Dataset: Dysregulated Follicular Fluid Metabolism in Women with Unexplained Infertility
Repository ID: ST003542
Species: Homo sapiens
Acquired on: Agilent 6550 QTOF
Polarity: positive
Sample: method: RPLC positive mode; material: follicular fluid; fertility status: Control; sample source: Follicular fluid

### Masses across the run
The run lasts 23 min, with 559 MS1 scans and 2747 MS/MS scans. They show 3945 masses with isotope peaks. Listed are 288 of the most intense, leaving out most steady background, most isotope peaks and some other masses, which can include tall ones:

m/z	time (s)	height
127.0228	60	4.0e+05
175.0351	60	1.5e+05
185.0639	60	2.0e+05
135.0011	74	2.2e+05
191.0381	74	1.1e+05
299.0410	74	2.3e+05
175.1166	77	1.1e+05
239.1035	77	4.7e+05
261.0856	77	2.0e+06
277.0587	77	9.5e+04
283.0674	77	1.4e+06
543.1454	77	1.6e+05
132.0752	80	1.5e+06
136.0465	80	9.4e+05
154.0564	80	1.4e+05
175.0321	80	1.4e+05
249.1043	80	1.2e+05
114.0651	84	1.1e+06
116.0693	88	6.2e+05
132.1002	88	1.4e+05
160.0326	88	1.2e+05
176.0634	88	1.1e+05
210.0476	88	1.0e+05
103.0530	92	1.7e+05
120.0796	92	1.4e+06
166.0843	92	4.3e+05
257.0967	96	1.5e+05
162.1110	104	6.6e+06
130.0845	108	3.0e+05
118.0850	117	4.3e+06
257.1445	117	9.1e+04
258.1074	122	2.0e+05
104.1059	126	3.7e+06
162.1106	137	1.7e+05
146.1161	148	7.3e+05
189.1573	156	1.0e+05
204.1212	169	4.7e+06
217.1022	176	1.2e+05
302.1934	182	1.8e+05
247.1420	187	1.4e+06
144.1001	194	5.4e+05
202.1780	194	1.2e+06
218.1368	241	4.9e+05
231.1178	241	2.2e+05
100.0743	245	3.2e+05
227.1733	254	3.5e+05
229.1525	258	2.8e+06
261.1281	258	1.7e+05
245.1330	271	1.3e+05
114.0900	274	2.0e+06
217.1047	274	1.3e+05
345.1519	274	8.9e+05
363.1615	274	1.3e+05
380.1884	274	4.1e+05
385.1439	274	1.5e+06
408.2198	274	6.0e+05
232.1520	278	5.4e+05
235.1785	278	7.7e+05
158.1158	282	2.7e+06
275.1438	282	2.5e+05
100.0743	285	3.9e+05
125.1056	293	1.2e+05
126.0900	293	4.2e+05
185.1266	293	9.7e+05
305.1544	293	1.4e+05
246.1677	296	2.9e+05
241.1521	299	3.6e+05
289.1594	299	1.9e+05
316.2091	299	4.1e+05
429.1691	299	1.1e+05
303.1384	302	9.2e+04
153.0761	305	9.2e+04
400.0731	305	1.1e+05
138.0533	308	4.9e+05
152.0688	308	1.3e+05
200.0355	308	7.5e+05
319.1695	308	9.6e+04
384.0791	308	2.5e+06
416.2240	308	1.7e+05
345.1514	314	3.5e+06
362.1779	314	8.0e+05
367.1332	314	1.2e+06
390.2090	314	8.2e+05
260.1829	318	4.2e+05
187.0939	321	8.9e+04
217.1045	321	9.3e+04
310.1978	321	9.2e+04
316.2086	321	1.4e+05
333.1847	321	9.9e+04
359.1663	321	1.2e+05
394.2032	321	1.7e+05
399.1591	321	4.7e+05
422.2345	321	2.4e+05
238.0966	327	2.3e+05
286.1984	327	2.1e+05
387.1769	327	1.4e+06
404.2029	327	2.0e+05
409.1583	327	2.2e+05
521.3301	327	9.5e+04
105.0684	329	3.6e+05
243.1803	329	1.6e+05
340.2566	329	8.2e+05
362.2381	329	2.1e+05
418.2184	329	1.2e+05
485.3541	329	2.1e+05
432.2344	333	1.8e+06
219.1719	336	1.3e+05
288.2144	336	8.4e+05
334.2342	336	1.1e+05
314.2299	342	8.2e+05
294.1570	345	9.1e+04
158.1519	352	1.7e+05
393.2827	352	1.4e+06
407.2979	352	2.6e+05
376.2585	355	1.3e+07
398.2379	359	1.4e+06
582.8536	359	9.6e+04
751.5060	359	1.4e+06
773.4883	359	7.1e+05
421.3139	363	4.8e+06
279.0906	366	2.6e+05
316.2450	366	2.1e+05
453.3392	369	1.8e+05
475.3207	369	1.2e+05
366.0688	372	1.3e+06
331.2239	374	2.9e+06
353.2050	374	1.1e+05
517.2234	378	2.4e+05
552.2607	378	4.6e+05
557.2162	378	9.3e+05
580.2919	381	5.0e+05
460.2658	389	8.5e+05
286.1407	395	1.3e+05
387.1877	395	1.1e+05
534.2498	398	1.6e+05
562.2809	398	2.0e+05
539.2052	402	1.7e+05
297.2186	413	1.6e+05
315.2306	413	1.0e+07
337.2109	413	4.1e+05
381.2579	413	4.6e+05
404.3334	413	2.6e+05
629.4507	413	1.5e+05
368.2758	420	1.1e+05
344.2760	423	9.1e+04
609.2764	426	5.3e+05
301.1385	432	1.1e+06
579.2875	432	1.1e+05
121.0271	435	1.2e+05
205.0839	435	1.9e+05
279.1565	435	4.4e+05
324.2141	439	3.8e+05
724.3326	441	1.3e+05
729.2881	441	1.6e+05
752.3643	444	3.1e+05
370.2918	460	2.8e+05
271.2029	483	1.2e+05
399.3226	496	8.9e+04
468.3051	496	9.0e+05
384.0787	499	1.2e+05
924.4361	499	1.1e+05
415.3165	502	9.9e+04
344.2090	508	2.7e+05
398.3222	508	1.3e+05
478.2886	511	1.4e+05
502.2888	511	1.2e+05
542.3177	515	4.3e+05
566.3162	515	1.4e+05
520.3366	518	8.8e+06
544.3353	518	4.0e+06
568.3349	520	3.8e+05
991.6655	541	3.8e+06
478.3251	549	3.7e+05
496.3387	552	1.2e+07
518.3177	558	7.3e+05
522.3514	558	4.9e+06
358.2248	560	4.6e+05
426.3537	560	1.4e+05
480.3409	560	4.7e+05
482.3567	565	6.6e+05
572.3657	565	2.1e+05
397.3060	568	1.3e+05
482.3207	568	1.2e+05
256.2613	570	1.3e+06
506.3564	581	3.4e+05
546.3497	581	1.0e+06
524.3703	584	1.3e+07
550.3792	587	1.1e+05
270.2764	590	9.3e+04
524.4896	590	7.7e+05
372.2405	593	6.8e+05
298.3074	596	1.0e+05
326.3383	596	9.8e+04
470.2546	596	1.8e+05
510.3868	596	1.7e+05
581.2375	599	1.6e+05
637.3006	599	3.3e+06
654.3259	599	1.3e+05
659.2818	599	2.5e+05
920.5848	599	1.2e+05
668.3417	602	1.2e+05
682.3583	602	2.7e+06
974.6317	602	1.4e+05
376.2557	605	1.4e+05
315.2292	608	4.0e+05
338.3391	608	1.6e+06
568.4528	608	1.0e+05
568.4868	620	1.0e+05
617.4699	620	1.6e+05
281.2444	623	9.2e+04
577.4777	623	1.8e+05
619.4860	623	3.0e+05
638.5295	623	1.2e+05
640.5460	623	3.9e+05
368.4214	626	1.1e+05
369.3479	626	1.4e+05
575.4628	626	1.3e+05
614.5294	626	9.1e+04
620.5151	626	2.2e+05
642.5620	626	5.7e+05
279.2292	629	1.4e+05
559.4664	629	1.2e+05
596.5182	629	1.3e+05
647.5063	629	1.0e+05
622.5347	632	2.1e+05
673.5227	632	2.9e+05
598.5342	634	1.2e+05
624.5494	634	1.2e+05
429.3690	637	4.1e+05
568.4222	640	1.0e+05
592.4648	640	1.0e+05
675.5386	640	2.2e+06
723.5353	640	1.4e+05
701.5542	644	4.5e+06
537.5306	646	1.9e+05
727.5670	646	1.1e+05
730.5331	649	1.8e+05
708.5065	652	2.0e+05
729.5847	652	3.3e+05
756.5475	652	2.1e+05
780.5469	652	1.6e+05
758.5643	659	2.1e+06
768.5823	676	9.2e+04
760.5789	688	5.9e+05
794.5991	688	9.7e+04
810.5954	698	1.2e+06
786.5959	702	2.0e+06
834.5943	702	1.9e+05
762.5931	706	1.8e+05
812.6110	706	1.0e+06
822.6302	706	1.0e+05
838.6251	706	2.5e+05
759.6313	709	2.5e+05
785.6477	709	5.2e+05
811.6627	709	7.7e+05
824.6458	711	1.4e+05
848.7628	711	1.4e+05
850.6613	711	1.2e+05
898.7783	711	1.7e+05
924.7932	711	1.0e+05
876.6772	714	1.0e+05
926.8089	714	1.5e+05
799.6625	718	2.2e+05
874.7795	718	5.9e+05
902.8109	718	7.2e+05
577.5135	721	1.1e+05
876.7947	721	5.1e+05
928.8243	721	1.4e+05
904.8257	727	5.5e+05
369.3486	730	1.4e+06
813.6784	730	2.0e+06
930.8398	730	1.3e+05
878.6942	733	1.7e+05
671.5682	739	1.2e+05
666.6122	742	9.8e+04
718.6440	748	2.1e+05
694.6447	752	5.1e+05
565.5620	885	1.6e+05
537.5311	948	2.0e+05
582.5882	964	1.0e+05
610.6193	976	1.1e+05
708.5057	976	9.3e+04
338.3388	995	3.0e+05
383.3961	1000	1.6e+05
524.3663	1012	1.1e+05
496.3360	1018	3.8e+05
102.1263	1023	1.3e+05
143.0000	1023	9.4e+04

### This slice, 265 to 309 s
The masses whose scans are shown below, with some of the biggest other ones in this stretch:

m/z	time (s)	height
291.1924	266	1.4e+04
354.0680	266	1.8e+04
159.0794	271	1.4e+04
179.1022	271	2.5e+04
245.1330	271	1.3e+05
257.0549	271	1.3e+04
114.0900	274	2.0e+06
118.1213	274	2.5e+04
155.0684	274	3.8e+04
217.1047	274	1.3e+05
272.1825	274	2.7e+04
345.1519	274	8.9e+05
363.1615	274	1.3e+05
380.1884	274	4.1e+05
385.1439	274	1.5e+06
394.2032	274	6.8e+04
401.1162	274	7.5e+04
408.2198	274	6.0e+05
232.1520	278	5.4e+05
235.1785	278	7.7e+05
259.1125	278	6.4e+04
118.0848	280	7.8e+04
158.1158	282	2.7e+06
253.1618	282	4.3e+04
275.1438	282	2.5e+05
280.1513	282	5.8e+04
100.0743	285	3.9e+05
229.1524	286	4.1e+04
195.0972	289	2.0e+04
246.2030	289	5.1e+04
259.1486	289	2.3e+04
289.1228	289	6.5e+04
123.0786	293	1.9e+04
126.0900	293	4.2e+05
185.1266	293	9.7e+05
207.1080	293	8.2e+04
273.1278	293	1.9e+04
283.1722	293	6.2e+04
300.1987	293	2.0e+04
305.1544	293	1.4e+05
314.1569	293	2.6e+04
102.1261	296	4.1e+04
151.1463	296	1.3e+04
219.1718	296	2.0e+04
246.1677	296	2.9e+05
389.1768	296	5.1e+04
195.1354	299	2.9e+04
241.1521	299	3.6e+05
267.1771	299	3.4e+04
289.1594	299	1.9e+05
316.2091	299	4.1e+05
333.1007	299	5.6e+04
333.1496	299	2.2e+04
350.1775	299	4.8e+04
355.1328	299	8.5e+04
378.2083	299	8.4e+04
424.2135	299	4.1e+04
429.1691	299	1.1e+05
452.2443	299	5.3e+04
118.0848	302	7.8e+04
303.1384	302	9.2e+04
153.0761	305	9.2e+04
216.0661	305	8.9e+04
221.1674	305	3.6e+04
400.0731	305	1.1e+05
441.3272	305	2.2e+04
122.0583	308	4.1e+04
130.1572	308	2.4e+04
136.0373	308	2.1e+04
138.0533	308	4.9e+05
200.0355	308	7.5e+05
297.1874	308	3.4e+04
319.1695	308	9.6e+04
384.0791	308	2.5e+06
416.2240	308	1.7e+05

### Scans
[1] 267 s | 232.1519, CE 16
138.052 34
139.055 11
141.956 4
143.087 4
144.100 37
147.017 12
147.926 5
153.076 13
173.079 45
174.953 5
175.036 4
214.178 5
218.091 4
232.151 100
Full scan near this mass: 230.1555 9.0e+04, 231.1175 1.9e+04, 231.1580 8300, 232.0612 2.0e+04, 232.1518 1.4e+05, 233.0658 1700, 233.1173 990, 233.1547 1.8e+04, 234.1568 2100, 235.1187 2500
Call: Best ion formula, uncertain: C11H22NO4+. (p = 0.84).
Peak formulas, by exact mass: 144.100 C7H14NO2+ (C4H8O2 lost) | 153.076 C8H11NO2+• | 173.079 C8H13O4+ (C3H9N lost) | 232.151 C11H22NO4+ precursor

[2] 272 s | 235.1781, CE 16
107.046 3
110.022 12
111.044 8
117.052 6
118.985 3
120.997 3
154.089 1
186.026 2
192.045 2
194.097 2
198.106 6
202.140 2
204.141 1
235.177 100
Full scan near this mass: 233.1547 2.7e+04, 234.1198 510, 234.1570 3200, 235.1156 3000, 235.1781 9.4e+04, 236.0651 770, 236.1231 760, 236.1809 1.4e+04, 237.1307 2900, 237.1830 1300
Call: No formula scored well. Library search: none.

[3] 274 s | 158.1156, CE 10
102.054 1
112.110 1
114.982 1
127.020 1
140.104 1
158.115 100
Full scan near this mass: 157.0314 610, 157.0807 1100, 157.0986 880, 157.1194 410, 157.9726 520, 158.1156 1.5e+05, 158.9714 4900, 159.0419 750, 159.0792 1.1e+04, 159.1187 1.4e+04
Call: The ion is C8H16NO2+. A better scan would help confirm this.

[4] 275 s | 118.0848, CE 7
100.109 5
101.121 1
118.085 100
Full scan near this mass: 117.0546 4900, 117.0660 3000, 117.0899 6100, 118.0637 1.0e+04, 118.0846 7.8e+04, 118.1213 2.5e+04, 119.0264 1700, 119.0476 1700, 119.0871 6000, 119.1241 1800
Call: The ion is C5H12NO2+. A better scan would help confirm this.

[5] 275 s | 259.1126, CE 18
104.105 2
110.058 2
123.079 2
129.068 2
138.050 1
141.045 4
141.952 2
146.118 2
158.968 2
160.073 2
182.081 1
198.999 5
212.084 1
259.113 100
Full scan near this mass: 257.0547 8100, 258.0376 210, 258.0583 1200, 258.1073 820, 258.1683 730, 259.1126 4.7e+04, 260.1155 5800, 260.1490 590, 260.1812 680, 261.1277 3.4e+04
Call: Low-mass fragments fit 129.068 C10H9+. No formula scored well. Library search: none.

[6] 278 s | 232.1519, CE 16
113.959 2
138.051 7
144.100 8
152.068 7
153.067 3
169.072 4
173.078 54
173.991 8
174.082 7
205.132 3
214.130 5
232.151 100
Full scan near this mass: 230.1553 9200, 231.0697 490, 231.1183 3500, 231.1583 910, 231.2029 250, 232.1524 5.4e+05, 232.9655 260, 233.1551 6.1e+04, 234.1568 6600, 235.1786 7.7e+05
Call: Best ion formula, uncertain: C11H22NO4+. A better scan would help confirm this. (p = 0.84).
Peak formulas, by exact mass: 144.100 C7H14NO2+ (C4H8O2 lost) | 152.068 C8H10NO2+ | 173.078 C8H13O4+ (C3H9N lost) | 232.151 C11H22NO4+ precursor

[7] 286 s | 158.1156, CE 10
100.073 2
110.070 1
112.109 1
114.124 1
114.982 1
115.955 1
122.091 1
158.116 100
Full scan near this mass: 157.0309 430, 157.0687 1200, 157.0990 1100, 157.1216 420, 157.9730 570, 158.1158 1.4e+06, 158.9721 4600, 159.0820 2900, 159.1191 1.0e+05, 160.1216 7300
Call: The ion is C8H16NO2+. A better scan would help confirm this.

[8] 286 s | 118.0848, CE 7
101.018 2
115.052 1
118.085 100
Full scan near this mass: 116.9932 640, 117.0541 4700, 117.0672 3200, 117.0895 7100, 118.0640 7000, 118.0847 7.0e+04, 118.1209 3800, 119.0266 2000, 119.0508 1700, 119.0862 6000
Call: The ion is C5H12NO2+. A better scan would help confirm this.

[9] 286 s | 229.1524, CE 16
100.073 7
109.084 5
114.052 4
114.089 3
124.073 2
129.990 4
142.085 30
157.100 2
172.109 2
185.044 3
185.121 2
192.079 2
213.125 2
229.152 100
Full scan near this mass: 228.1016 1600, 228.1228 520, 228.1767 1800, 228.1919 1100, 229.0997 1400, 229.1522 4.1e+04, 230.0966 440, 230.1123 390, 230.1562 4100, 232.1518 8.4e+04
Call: Best ion formula, uncertain: C11H21N2O3+. (p = 0.84).
Peak formulas, by exact mass: 114.089 C6H12NO+ | 124.073 C7H10NO+ | 142.085 C7H12NO2+ (C4H9NO lost) | 229.152 C11H21N2O3+ precursor

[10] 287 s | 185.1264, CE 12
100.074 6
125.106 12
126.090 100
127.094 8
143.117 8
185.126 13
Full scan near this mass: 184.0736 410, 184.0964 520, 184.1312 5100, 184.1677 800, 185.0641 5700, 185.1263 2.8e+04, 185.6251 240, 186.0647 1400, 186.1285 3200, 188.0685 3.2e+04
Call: The ion is C9H17N2O2+. (p = 0.99).
Peak formulas, by exact mass: 100.074 C5H10NO+ (C4H7NO lost) | 125.106 C7H13N2+ (C2H4O2 lost) | 126.090 C7H12NO+ (C2H5NO lost) | 143.117 C7H15N2O+ (C2H2O lost) | 185.126 C9H17N2O2+ precursor
Chance of each structure for C9H16N2O2 [M+H]+: N-[3-(2-oxopyrrolidin-1-yl)propyl]acetamide, CC(=O)NCCCN1CCCC1=O (46%) | none of these (54%)

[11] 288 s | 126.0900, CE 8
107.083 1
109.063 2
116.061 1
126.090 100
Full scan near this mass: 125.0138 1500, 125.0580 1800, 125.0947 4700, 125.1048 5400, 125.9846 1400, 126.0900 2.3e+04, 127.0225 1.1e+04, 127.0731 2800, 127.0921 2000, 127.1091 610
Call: Comes out with scan 10, whose fragments include this mass, so it may be a piece broken off in the ion source. Without that clue: The ion is C7H12NO+. May be an in-source fragment. (p = 0.97).
Peak formulas, by exact mass: 109.063 C7H9O+ (NH3 lost) | 126.090 C7H12NO+ precursor

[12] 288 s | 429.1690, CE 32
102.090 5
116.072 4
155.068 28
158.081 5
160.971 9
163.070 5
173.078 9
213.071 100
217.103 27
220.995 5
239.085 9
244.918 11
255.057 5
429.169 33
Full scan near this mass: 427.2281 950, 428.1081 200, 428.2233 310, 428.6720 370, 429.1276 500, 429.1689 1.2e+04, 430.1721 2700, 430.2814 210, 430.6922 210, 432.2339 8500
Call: No formula scored well. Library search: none.

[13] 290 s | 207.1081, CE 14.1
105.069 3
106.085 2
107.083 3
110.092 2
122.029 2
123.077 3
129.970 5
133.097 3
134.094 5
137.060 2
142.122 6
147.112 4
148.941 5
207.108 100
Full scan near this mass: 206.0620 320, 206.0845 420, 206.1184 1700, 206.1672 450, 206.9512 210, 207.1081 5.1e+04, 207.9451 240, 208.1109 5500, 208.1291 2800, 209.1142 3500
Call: The ion is C9H16N2NaO2+. Another ion of the same compound would help confirm this.

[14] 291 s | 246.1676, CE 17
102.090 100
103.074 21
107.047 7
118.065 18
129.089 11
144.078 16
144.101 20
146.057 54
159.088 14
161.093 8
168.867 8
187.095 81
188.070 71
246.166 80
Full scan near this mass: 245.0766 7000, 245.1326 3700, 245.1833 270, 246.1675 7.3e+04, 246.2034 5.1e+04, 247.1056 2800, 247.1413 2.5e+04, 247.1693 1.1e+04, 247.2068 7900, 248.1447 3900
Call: The ion is C12H24NO4+. A better scan would help confirm this. (p = 0.94).
Peak formulas, by exact mass: 102.090 C5H12NO+ | 103.074 C5H11O2+ | 107.047 C7H7O+ | 129.089 C7H13O2+ | 144.101 C7H14NO2+ | 161.093 C11H13O+ | 187.095 C9H15O4+ (C3H9N lost) | 246.166 C12H24NO4+ precursor

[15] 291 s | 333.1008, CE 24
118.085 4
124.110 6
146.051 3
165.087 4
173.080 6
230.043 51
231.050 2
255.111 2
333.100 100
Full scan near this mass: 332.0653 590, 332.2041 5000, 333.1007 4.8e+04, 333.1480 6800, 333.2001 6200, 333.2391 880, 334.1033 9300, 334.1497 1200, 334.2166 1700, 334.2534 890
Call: Low-mass fragments fit 124.110 C8H14N+, 118.085 C5H12NO2+. No formula scored well. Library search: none.

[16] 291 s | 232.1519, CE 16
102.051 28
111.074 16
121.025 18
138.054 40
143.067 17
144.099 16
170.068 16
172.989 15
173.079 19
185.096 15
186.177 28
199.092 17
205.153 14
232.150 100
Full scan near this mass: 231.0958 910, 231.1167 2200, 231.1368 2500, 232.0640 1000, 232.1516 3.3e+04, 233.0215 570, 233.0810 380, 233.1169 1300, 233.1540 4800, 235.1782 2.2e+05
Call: Best ion formula, uncertain: C11H22NO4+. A better scan would help confirm this. Some main peaks are unassigned, so the spectrum may be mixed.

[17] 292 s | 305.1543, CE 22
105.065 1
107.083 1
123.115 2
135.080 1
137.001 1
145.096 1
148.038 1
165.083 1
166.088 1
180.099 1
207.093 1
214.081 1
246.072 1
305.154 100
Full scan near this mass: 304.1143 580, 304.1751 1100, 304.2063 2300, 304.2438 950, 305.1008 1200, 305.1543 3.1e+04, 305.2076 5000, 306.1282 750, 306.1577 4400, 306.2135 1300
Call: Best ion formula, uncertain: C12H26NaO7+. Another ion of the same compound would help confirm this.

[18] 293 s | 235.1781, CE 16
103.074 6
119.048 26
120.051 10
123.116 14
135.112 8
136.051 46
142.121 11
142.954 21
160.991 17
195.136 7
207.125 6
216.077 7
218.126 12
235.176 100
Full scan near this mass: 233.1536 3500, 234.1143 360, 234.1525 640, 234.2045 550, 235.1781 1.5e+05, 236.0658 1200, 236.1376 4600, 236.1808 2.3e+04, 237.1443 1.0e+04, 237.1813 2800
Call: Low-mass fragments fit 142.121 C8H16NO+, 123.116 C9H15+. No formula scored well. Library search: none.

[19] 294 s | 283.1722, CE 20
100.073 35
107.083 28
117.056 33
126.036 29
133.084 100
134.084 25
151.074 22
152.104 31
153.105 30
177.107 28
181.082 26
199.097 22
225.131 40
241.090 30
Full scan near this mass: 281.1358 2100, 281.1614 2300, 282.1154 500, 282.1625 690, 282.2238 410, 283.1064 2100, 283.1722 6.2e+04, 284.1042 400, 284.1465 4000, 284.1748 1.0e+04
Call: Comes out with scan 17, and together they fit one molecule, C12H26O7, as [M+Na]+ there and [M+H]+ here. That would make the ion C12H27O7+.

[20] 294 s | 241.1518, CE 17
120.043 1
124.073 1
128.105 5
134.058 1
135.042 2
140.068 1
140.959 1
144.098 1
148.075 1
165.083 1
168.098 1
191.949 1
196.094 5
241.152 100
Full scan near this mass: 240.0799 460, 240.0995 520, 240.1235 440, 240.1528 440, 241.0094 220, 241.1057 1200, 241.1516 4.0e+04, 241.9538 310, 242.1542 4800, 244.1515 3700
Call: The ion is C12H21N2O3+. A better scan would help confirm this. (p = 0.93).
Peak formulas, by exact mass: 120.043 C7H6NO+ | 128.105 C7H14NO+ | 140.068 C7H10NO2+ | 148.075 C9H10NO+ | 196.094 C10H14NO3+ (C2H7N lost) | 241.152 C12H21N2O3+ precursor

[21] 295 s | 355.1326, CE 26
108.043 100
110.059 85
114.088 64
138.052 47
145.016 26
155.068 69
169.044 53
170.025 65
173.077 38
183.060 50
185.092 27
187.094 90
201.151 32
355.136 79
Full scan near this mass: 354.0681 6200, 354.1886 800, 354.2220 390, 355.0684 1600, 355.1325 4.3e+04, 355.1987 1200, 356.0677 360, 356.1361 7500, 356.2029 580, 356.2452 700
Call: Low-mass fragments fit 110.059 C6H8NO+. No formula scored well. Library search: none.

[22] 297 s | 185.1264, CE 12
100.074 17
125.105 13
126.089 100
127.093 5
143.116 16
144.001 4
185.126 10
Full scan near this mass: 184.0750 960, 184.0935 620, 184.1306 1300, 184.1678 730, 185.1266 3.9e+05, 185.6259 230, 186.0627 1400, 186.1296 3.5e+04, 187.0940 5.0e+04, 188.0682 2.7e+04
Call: [M+H]+ of C9H16N2O2; best candidate, uncertain: N-[3-(2-oxopyrrolidin-1-yl)propyl]acetamide, CC(=O)NCCCN1CCCC1=O. (p = 0.69). Class: Pyrrolidines.
Peak formulas, by exact mass: 100.074 C5H10NO+ (C4H7NO lost) | 125.105 C7H13N2+ (C2H4O2 lost) | 126.089 C7H12NO+ (C2H5NO lost) | 143.116 C7H15N2O+ (C2H2O lost) | 185.126 C9H17N2O2+ precursor
Chance of each structure for C9H16N2O2 [M+H]+: N-[3-(2-oxopyrrolidin-1-yl)propyl]acetamide, CC(=O)NCCCN1CCCC1=O (69%) | none of these (31%)

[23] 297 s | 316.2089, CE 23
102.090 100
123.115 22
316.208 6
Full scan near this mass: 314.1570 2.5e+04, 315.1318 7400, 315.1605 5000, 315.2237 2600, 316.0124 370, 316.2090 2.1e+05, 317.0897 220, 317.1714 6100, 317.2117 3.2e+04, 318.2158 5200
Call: C16H30NO5+; most likely C16H29NO5 as [M+H]+. No structure assigned. (p = 0.90).
Peak formulas, by exact mass: 102.090 C5H12NO+ | 123.115 C9H15+ | 316.208 C16H30NO5+ precursor
Chance of each structure for C16H29NO5 [M+H]+: COC(=O)CCC(=O)OCCN1C(C)(C)CC(O)CC1(C)C (8%) | CC1(C)CC(OC(=O)CCCC(=O)O)CC(C)(C)N1CCO (in silico) (3%) | COC(=O)CCC(=O)OC1CC(C)(C)N(CCO)C(C)(C)C1 (in silico) (3%) | none of these (86%)

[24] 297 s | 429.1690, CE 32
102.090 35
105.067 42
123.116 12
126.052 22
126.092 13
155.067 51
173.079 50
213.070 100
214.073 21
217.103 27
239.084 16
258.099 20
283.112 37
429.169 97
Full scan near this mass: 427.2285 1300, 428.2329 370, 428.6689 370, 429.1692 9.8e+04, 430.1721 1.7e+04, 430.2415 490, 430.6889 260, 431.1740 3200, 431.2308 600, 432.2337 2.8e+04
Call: C18H30NaO10+; most likely C18H30O10 as [M+Na]+. No structure assigned. (p = 0.93). Class: Carboxylic acids and derivatives. Another ion of the same compound would help confirm this.
Peak formulas, by exact mass: 155.067 C6H12NaO3+ | 173.079 C8H13O4+ | 213.070 C8H14NaO5+ | 283.112 C12H20NaO6+ | 429.169 C18H30NaO10+ precursor

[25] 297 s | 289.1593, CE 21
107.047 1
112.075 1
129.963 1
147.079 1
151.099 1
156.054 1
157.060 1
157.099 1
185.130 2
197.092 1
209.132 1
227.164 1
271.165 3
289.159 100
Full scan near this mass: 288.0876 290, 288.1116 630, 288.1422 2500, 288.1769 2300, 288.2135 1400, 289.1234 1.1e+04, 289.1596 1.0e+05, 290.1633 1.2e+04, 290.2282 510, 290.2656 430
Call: Low-mass fragments fit 157.099 C12H13+. No formula scored well. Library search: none.

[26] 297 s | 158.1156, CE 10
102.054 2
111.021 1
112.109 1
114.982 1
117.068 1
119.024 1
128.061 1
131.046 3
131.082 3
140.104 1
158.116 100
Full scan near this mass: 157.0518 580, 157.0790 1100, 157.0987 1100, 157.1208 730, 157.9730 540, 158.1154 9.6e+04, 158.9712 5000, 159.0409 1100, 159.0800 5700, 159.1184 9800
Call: The ion is C8H16NO2+. A better scan would help confirm this.

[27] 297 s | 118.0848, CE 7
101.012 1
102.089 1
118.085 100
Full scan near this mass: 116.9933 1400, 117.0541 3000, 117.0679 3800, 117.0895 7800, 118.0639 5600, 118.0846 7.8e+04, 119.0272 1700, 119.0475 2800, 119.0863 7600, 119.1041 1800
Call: The ion is C5H12NO2+. A better scan would help confirm this.

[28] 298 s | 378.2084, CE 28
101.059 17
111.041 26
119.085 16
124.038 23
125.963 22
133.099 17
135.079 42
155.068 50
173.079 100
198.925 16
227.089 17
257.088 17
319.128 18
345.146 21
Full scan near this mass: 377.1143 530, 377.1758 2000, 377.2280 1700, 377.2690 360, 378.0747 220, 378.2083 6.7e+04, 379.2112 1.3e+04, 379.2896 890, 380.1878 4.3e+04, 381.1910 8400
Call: Low-mass fragments fit 135.079 C9H11O+, 133.099 C10H13+, 124.038 C6H6NO2+, 119.085 C9H11+, 101.059 C5H9O2+. No formula scored well. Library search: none.

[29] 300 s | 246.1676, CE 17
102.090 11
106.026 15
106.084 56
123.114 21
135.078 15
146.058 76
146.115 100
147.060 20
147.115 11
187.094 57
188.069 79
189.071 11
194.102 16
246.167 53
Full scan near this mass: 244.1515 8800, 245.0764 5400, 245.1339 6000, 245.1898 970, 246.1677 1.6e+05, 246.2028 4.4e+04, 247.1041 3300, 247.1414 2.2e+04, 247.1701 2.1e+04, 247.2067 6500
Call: Best ion formula, uncertain: C12H24NO4+. A better scan would help confirm this.

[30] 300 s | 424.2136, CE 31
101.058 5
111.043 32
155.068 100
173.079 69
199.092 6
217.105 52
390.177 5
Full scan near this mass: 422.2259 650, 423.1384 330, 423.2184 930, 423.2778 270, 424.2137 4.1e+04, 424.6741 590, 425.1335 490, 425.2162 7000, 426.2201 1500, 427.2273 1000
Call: Comes out with scan 24, and the two masses fit one molecule, C18H30O10, as [M+Na]+ there and [M+NH4]+ here. So this ion is probably C18H34NO10+.
Peak formulas, by exact mass: 101.058 C5H9O2+ | 111.043 C6H7O2+ | 155.068 C8H11O3+ | 173.079 C8H13O4+ | 217.105 C10H17O5+
Chance of each structure for C18H30O10 [M+NH4]+: O=C(O)CCCCC(=O)OCCOCCOCCOC(=O)CCCCC(=O)O (30%) | O=C(CCCCC(=O)OCCOC(=O)CCCCC(=O)OCCO)OCCO (5%) | O=C(O)CCCCC(=O)OCCOCCOC(=O)CCCCC(=O)OCCO (in silico) (3%) | none of these (62%)

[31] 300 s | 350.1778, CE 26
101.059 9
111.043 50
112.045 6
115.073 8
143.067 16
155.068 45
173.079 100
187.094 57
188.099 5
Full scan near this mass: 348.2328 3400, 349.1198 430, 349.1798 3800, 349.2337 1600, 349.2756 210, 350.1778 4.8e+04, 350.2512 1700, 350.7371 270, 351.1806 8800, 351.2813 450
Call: C15H28NO8+; most likely C15H24O8 as [M+NH4]+. No structure assigned. (p = 0.97). Class: Carboxylic acids and derivatives.
Peak formulas, by exact mass: 101.059 C5H9O2+ | 111.043 C6H7O2+ | 115.073 C6H11O2+ | 155.068 C8H11O3+ | 173.079 C8H13O4+ | 187.094 C9H15O4+

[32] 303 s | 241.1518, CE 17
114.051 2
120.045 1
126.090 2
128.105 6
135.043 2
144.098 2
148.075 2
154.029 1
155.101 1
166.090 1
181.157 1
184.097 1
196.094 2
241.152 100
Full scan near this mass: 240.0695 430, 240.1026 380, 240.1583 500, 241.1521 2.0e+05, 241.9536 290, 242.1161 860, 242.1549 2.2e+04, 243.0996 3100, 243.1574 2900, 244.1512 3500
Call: Best ion formula, uncertain: C12H21N2O3+. A better scan would help confirm this.

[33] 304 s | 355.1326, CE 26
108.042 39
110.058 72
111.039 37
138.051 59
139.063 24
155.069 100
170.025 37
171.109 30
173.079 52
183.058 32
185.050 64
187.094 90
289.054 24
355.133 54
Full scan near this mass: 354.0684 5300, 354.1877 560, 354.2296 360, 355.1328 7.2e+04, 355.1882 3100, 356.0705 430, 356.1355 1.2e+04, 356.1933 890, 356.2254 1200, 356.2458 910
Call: Comes out with scan 31, and together they fit one molecule, C15H24O8, as [M+NH4]+ there and [M+Na]+ here. So this ion is probably C15H24NaO8+.

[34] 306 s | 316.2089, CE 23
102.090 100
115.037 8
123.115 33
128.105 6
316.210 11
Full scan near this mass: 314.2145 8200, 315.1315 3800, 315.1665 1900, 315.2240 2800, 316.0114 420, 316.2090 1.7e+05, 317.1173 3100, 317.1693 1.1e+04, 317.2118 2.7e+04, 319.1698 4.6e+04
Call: C16H30NO5+; most likely C16H29NO5 as [M+H]+. No structure assigned. (p = 0.89).
Peak formulas, by exact mass: 102.090 C5H12NO+ | 115.037 C5H7O3+ | 123.115 C9H15+ | 128.105 C7H14NO+ | 316.210 C16H30NO5+ precursor
Chance of each structure for C16H29NO5 [M+H]+: COC(=O)CCC(=O)OCCN1C(C)(C)CC(O)CC1(C)C (8%) | CC1(C)CC(OC(=O)CCCC(=O)O)CC(C)(C)N1CCO (in silico) (3%) | COC(=O)CCC(=O)OC1CC(C)(C)N(CCO)C(C)(C)C1 (in silico) (3%) | none of these (86%)

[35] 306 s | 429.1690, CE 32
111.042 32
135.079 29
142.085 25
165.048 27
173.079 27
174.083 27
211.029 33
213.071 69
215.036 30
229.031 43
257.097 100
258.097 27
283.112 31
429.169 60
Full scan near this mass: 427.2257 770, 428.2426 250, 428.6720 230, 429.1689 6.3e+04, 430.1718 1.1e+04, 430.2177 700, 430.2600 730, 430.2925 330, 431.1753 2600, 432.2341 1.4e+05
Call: Losses from the precursor: C6H10O4 to 283.112. Low-mass fragments fit 142.085 C7H12NO2+, 135.079 C9H11O+. No formula scored well. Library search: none.

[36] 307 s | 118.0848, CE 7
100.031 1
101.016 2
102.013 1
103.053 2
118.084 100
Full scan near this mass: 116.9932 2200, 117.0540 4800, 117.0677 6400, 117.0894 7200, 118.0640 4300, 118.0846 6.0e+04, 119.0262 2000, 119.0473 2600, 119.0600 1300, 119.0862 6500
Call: Best ion formula, uncertain: C5H12NO2+. May be an in-source fragment.

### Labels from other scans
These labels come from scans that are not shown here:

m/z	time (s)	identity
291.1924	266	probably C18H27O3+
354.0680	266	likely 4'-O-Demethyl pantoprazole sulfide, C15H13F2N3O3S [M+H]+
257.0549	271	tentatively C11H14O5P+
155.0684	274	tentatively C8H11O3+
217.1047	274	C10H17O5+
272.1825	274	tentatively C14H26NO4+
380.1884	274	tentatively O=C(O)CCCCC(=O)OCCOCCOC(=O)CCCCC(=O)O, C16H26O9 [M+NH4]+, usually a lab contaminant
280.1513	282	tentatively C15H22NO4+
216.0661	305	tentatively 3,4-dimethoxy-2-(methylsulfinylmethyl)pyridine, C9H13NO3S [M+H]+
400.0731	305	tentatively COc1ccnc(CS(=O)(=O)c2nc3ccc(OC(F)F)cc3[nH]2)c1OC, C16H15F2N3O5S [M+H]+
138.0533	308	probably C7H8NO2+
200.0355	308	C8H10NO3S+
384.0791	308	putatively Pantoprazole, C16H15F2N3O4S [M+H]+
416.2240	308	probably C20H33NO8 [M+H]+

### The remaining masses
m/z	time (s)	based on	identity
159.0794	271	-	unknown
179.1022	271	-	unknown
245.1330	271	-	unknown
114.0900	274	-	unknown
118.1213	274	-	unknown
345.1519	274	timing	probably [M+H-H2O]+ of the molecule that gives 380.1884 (tentatively O=C(O)CCCCC(=O)OCCOCCOC(=O)CCCCC(=O)O), usually a lab contaminant
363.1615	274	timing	probably [M+H]+ of the molecule that gives 380.1884 (tentatively O=C(O)CCCCC(=O)OCCOCCOC(=O)CCCCC(=O)O), usually a lab contaminant
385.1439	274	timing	probably [M+Na]+ of the molecule that gives 380.1884 (tentatively O=C(O)CCCCC(=O)OCCOCCOC(=O)CCCCC(=O)O), usually a lab contaminant
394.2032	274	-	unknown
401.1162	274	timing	probably [M+K]+ of the molecule that gives 380.1884 (tentatively O=C(O)CCCCC(=O)OCCOCCOC(=O)CCCCC(=O)O), usually a lab contaminant
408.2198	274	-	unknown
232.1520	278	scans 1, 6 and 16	tentatively C11H22NO4+
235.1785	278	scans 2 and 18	unknown
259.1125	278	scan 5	unknown
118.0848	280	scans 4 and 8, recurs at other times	probably C5H12NO2+ (perhaps background, or a peak's tail)
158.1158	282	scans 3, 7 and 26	probably C8H16NO2+
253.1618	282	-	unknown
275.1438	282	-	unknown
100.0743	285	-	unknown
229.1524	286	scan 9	tentatively C11H21N2O3+
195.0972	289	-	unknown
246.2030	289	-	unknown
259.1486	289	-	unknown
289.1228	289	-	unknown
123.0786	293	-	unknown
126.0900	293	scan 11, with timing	C7H12NO+, probably an in-source fragment of the molecule that gives 185.1266 (tentatively N-[3-(2-oxopyrrolidin-1-yl)propyl]acetamide)
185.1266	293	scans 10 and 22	tentatively N-[3-(2-oxopyrrolidin-1-yl)propyl]acetamide, C9H16N2O2 [M+H]+
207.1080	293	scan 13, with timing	probably [M+Na]+ of the molecule that gives 185.1266 (tentatively N-[3-(2-oxopyrrolidin-1-yl)propyl]acetamide)
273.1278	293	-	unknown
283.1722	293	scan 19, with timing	probably [M+H]+ of the molecule that gives 305.1544 (tentatively C12H26O7), in a PEG-type series, so probably a contaminant
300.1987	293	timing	probably [M+NH4]+ of the molecule that gives 305.1544 (tentatively C12H26O7), in a PEG-type series, so probably a contaminant
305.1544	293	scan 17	tentatively C12H26NaO7+, which with 283.1722 and 300.1987 fits [M+Na]+ of C12H26O7, in a PEG-type series, so probably a contaminant
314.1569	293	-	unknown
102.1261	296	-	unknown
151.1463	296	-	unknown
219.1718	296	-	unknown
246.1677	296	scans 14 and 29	probably C12H24NO4+
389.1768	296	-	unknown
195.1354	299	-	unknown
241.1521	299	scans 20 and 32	probably C12H21N2O3+
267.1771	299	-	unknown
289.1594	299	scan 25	unknown
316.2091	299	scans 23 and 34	probably C16H29NO5 [M+H]+
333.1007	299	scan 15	unknown
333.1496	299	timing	probably [M+H]+ of the molecule that gives 350.1775 (C15H24O8)
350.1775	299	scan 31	probably C15H24O8 [M+NH4]+
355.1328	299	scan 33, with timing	probably [M+Na]+ of the molecule that gives 350.1775 (C15H24O8)
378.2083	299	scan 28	unknown
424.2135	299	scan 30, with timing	probably [M+NH4]+ of the molecule that gives 429.1691 (C18H30O10)
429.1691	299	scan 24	probably C18H30O10 [M+Na]+
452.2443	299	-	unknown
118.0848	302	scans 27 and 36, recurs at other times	probably C5H12NO2+ (perhaps background, or a peak's tail)
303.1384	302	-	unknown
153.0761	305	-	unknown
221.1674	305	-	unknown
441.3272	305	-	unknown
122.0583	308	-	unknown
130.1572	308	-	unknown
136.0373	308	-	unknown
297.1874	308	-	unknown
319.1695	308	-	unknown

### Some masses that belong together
- At 274 s, 5 masses probably come from one molecule, tentatively O=C(O)CCCCC(=O)OCCOCCOC(=O)CCCCC(=O)O (C16H26O9), usually a lab contaminant: 380.1884 [M+NH4]+, 363.1615 [M+H]+, 385.1439 [M+Na]+, 401.1162 [M+K]+ and 345.1519 [M+H-H2O]+.
- At 293 s, 3 masses probably come from one molecule, tentatively N-[3-(2-oxopyrrolidin-1-yl)propyl]acetamide (C9H16N2O2): 185.1266 [M+H]+, 207.1080 [M+Na]+ and 126.0900 fragment.
- At 293 s, 3 masses probably come from one molecule, C12H26O7, in a PEG-type series, so probably a contaminant: 305.1544 [M+Na]+, 283.1722 [M+H]+ and 300.1987 [M+NH4]+.
- At 299 s, 2 masses probably come from one molecule, C18H30O10: 429.1691 [M+Na]+ and 424.2135 [M+NH4]+.
- At 299 s, 3 masses probably come from one molecule, C15H24O8: 350.1775 [M+NH4]+, 333.1496 [M+H]+ and 355.1328 [M+Na]+.